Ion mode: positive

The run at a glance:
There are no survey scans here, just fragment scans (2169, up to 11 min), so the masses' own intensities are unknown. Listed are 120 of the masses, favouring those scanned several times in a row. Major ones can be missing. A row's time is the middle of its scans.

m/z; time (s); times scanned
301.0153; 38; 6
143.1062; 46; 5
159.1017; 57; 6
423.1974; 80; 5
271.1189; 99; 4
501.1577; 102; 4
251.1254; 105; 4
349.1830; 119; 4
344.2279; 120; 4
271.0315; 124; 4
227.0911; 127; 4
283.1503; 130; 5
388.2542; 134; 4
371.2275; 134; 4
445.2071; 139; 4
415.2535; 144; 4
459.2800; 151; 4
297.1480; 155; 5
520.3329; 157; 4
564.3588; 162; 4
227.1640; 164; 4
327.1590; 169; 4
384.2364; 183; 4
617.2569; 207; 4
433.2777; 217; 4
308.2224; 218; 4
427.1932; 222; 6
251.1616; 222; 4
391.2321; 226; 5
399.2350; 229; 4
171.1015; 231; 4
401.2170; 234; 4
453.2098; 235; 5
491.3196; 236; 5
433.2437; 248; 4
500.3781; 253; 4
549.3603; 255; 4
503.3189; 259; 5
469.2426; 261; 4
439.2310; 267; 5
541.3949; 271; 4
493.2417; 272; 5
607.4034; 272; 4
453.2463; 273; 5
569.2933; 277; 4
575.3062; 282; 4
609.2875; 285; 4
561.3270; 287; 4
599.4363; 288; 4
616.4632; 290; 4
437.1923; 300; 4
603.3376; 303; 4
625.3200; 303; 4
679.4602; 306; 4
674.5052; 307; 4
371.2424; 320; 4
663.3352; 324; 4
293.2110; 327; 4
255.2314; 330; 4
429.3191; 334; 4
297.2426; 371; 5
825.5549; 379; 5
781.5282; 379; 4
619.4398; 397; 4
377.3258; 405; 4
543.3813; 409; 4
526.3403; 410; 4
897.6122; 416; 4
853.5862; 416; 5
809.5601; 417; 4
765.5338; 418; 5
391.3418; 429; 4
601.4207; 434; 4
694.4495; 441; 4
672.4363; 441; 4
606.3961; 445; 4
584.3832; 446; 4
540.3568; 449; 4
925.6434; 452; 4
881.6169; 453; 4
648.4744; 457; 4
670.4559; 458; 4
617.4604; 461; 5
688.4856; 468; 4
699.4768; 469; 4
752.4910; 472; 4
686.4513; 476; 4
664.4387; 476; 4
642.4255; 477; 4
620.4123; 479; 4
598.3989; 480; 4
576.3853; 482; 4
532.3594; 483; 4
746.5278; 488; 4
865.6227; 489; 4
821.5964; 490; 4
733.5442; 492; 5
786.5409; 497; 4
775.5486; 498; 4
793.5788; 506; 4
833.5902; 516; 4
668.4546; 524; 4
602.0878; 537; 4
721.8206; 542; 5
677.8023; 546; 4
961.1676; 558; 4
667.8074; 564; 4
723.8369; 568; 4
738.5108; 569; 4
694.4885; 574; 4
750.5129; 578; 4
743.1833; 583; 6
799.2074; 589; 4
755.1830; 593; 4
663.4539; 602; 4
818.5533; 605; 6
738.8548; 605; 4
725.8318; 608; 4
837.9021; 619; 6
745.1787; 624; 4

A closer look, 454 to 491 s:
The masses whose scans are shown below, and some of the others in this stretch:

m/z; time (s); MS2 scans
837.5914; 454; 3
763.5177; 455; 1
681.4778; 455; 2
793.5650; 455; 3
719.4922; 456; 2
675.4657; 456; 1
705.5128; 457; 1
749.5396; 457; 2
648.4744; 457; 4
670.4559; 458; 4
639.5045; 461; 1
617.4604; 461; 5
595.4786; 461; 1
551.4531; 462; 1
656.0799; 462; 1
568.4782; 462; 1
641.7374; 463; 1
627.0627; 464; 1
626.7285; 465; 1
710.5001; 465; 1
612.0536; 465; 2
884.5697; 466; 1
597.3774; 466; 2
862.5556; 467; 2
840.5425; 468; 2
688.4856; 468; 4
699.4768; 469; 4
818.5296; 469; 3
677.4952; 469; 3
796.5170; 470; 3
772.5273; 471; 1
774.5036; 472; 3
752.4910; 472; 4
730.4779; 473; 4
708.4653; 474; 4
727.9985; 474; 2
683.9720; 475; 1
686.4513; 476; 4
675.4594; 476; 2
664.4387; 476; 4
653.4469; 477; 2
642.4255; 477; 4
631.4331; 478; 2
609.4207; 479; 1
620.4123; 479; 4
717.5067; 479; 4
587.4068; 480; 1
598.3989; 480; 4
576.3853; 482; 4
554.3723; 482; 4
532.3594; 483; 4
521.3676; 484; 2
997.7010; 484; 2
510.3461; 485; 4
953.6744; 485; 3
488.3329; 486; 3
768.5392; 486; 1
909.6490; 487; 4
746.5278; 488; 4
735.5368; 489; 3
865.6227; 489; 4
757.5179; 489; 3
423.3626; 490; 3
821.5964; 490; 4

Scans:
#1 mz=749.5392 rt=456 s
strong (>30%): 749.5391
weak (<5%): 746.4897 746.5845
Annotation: Best ion formula, uncertain: C38H78NaO12+. This ion alone may not settle the call.

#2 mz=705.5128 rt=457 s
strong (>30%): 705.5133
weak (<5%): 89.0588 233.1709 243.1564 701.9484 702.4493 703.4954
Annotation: Best ion formula, uncertain: C36H74NaO11+. This ion alone may not settle the call.

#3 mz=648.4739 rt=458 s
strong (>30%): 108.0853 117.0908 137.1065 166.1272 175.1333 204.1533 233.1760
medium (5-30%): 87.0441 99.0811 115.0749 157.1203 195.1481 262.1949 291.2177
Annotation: Low-mass fragments fit 137.1065 C8H13N2+, 117.0908 C6H13O2+, 99.0811 C6H11O+, 87.0441 C4H7O2+.

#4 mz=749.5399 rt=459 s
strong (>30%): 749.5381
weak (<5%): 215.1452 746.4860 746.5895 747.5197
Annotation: Best ion formula, uncertain: C38H78NaO12+. This ion alone may not settle the call.

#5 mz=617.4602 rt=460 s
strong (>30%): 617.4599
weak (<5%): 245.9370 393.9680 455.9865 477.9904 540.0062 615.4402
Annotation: Ion formula C32H66NaO9+; adduct and structure open. This ion alone may not settle the call.

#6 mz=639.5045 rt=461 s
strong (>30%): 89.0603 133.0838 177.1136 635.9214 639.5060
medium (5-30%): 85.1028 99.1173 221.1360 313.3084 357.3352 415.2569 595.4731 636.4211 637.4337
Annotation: Best ion formula, uncertain: C34H71O10+. This scan alone may not settle the call.

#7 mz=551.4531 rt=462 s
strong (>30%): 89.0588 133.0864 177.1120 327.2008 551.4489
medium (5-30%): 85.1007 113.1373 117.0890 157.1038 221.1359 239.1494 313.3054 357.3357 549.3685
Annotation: C30H63O8+; most likely C30H62O8 as [M+H]+. No structure assigned. This scan alone may not settle the call. (p = 0.87).
Candidates for C30H62O8 [M+H]+, with the chance of each: CCCCCCCCCCCCCCCCOCCOCCOCCOCCOCCOCCOCCO 0.28; none of these 0.72
Fragment ions: m/z 85.1007 C6H13+; m/z 239.1494 C10H23O6+; m/z 327.2008 C14H31O8+; m/z 357.3357 C22H45O3+; m/z 551.4489 C30H63O8+ precursor

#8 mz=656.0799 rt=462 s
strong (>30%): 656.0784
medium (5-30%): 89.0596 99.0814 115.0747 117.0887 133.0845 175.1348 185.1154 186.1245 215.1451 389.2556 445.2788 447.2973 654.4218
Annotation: Low-mass fragments fit 89.0596 C4H9O2+. Possible markers: 89.0596 (polyethylene glycol unit).

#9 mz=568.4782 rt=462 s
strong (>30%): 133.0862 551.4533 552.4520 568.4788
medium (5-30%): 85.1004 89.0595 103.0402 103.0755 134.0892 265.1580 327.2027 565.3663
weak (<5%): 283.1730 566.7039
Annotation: Elutes with scan 7, and together they fit one molecule, C30H62O8, as [M+H]+ there and [M+NH4]+ here. [M+NH4]+ of C30H62O8; a weak lead is CCCCCCCCCCCCCCCCOCCOCCOCCOCCOCCOCCOCCO or something close to it. (p = 0.62). Class: Organooxygen compounds.
Fragment ions: m/z 85.1004 C6H13+; m/z 103.0755 C5H11O2+; m/z 551.4533 C30H63O8+ (NH3 lost); m/z 568.4788 C30H66NO8+ precursor

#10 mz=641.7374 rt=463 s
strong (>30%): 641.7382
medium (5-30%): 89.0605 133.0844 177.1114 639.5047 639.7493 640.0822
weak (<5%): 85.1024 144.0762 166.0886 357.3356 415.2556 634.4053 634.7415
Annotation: Low-mass fragments fit 144.0762 C5H10N3O2+.

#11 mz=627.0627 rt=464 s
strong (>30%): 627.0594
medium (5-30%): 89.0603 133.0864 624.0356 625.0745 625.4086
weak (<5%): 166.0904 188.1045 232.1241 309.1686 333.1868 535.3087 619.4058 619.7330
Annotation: Low-mass fragments fit 133.0864 C6H13O3+, 89.0603 C4H9O2+. Possible markers: 133.0864 (polyethylene glycol unit), 89.0603 (polyethylene glycol unit).

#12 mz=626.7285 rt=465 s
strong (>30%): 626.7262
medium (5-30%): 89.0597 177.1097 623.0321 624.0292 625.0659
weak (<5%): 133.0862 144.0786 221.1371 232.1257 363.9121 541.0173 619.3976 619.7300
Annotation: Low-mass fragments fit 133.0862 C6H13O3+, 89.0597 C4H9O2+. Possible markers: 133.0862 (polyethylene glycol unit), 89.0597 (polyethylene glycol unit).

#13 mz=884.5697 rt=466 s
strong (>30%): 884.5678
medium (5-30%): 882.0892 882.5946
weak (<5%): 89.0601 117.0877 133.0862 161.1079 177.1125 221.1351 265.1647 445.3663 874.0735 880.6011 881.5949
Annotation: Low-mass fragments fit 133.0862 C6H13O3+, 89.0601 C4H9O2+.

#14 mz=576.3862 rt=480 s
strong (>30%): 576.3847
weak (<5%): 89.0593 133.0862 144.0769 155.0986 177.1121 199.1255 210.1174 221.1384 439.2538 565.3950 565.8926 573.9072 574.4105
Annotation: Low-mass fragments fit 133.0862 C6H13O3+, 89.0593 C4H9O2+. Possible markers: 133.0862 (polyethylene glycol unit), 89.0593 (polyethylene glycol unit).

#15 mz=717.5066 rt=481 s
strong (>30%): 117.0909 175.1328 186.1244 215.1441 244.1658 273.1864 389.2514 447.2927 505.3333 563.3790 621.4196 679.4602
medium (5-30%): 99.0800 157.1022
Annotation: Low-mass fragments fit 117.0909 C6H13O2+.

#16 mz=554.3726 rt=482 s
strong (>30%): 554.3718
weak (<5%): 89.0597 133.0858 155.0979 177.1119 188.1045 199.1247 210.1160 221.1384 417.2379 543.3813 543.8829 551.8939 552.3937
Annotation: Low-mass fragments fit 133.0858 C6H13O3+, 89.0597 C4H9O2+. Possible markers: 133.0858 (polyethylene glycol unit), 89.0597 (polyethylene glycol unit).

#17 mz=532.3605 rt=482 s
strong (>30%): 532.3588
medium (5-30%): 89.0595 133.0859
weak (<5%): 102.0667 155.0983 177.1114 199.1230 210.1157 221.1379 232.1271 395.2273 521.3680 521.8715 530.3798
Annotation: Low-mass fragments fit 133.0859 C6H13O3+, 89.0595 C4H9O2+. Possible markers: 133.0859 (polyethylene glycol unit), 89.0595 (polyethylene glycol unit).

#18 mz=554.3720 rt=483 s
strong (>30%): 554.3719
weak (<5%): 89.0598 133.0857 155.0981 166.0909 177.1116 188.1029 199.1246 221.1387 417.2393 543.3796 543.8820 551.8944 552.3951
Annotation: Low-mass fragments fit 133.0857 C6H13O3+, 89.0598 C4H9O2+. Possible markers: 133.0857 (polyethylene glycol unit), 89.0598 (polyethylene glycol unit).

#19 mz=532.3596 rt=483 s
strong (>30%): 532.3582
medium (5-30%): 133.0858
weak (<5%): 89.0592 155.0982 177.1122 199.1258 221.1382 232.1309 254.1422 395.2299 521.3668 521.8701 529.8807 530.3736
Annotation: Low-mass fragments fit 133.0858 C6H13O3+, 89.0592 C4H9O2+. Possible markers: 133.0858 (polyethylene glycol unit), 89.0592 (polyethylene glycol unit).

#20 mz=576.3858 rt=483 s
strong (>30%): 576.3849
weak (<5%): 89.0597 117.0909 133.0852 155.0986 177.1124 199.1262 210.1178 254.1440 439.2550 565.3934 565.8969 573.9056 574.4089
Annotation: Low-mass fragments fit 117.0909 C6H13O2+, 89.0597 C4H9O2+. Possible markers: 89.0597 (polyethylene glycol unit).

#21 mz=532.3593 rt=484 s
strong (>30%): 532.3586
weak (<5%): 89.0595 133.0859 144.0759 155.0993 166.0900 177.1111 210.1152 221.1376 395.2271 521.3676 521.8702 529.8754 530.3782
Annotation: Low-mass fragments fit 144.0759 C5H10N3O2+, 133.0859 C6H13O3+, 89.0595 C4H9O2+. Possible markers: 133.0859 (polyethylene glycol unit), 89.0595 (polyethylene glycol unit). Formula candidates: C26H50N3O8+ 0.14.

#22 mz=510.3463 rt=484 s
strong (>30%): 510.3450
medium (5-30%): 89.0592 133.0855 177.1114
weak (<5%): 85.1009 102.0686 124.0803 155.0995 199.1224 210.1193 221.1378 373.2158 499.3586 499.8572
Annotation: Best ion formula, uncertain: C25H54NO5P2+. This scan alone may not settle the call.

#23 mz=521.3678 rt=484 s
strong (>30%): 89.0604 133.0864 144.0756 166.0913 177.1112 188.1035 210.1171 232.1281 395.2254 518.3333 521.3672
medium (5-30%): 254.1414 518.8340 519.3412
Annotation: Low-mass fragments fit 133.0864 C6H13O3+, 89.0604 C4H9O2+. Possible markers: 133.0864 (polyethylene glycol unit), 89.0604 (polyethylene glycol unit).

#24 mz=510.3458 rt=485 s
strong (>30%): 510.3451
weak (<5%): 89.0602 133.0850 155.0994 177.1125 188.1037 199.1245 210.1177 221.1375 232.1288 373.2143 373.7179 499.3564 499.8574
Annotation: Best ion formula, uncertain: C25H54NO5P2+. This scan alone may not settle the call.

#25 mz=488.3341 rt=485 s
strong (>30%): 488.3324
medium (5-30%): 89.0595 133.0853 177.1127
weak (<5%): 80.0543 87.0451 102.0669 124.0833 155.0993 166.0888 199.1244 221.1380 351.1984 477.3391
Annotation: Low-mass fragments fit 89.0595 C4H9O2+. Possible markers: 89.0595 (polyethylene glycol unit).

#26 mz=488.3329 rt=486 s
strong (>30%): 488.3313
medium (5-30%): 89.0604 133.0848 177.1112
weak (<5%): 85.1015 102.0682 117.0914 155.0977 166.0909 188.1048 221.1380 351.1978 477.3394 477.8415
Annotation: Low-mass fragments fit 117.0914 C6H13O2+, 89.0604 C4H9O2+, 85.1015 C6H13+. Possible markers: 89.0604 (polyethylene glycol unit).

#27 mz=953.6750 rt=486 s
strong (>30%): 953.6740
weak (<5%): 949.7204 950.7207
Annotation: Best ion formula, uncertain: C48H98NaO16+. This ion alone may not settle the call.

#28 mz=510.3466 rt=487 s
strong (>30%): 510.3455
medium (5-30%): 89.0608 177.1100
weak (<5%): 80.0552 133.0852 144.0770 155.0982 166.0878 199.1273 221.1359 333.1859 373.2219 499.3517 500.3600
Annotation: Best ion formula, uncertain: C25H54NO5P2+. This scan alone may not settle the call.

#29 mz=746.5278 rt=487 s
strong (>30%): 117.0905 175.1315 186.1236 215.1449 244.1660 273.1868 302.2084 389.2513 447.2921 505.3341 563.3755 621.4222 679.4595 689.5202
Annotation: Unassigned.

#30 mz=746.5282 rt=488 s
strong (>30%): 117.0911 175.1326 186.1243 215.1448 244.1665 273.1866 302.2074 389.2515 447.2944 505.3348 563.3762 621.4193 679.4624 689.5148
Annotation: Low-mass fragments fit 117.0911 C6H13O2+.

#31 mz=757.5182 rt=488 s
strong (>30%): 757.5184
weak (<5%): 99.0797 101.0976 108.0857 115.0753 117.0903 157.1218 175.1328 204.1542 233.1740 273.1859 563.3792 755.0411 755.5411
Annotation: Low-mass fragments fit 115.0753 C6H11O2+.

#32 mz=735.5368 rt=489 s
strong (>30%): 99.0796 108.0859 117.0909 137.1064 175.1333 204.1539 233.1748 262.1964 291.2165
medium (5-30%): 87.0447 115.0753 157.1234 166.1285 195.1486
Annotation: Low-mass fragments fit 137.1064 C8H13N2+, 117.0909 C6H13O2+, 115.0753 C6H11O2+, 87.0447 C4H7O2+.

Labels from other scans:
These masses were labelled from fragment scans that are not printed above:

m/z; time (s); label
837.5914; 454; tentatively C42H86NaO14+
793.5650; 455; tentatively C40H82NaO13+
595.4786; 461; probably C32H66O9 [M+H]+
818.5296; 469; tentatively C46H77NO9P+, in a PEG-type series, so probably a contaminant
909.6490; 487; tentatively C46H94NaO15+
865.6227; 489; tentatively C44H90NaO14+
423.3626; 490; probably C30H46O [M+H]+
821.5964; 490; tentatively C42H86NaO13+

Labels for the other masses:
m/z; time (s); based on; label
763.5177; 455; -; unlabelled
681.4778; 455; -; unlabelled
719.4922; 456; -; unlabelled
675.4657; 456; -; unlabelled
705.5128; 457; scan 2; tentatively C36H74NaO11+
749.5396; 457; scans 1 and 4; tentatively C38H78NaO12+
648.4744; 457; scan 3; unlabelled
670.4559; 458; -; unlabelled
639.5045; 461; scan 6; tentatively C34H71O10+
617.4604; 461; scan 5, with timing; probably [M+Na]+ of the molecule that gives 595.4786 (C32H66O9)
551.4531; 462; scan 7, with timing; probably [M+H]+ of the molecule that gives 568.4782 (tentatively CCCCCCCCCCCCCCCCOCCOCCOCCOCCOCCOCCOCCO or an isomer), usually a lab contaminant
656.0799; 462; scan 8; unlabelled
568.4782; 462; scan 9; tentatively CCCCCCCCCCCCCCCCOCCOCCOCCOCCOCCOCCOCCO or an isomer, C30H62O8 [M+NH4]+, usually a lab contaminant
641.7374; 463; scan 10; unlabelled
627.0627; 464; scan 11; unlabelled
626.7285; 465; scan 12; unlabelled
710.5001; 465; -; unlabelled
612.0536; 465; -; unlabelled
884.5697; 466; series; probably a PEG-type polymer or detergent, one of a series with steps of C2H4O
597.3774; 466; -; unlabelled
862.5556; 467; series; probably a PEG-type polymer or detergent, one of a series with steps of C2H4O
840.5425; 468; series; probably a PEG-type polymer or detergent, one of a series with steps of C2H4O
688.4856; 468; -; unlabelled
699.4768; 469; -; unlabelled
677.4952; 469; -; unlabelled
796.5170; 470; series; probably a PEG-type polymer or detergent, one of a series with steps of C2H4O
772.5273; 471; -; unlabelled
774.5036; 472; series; probably a PEG-type polymer or detergent, one of a series with steps of C2H4O
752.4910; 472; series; probably a PEG-type polymer or detergent, one of a series with steps of C2H4O
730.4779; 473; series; probably a PEG-type polymer or detergent, one of a series with steps of C2H4O
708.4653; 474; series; probably a PEG-type polymer or detergent, one of a series with steps of C2H4O
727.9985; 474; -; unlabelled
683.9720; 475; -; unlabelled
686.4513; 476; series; probably a PEG-type polymer or detergent, one of a series with steps of C2H4O
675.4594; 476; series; probably a PEG-type polymer or detergent, one of a series with steps of C2H4O
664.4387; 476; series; probably a PEG-type polymer or detergent, one of a series with steps of C2H4O
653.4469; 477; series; probably a PEG-type polymer or detergent, one of a series with steps of C2H4O
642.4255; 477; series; probably a PEG-type polymer or detergent, one of a series with steps of C2H4O
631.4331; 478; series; probably a PEG-type polymer or detergent, one of a series with steps of C2H4O
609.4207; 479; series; probably a PEG-type polymer or detergent, one of a series with steps of C2H4O
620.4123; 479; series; probably a PEG-type polymer or detergent, one of a series with steps of C2H4O
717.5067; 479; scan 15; unlabelled
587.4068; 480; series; probably a PEG-type polymer or detergent, one of a series with steps of C2H4O
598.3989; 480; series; probably a PEG-type polymer or detergent, one of a series with steps of C2H4O
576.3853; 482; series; probably a PEG-type polymer or detergent, one of a series with steps of C2H4O
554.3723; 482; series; probably a PEG-type polymer or detergent, one of a series with steps of C2H4O
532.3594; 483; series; probably a PEG-type polymer or detergent, one of a series with steps of C2H4O
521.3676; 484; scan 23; unlabelled
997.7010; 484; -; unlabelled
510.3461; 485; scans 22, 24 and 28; tentatively C25H54NO5P2+, in a PEG-type series, so probably a contaminant
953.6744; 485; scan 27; tentatively C48H98NaO16+
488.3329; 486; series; probably a PEG-type polymer or detergent, one of a series with steps of C2H4O
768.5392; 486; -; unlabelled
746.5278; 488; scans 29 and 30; unlabelled
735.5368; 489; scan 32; unlabelled
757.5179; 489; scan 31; unlabelled

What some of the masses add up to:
- At 461 s, 2 masses probably come from one molecule, C32H66O9: 595.4786 [M+H]+ and 617.4604 [M+Na]+.
- At 462 s, 2 masses probably come from one molecule, tentatively CCCCCCCCCCCCCCCCOCCOCCOCCOCCOCCOCCOCCO or an isomer (C30H62O8), usually a lab contaminant: 568.4782 [M+NH4]+ and 551.4531 [M+H]+.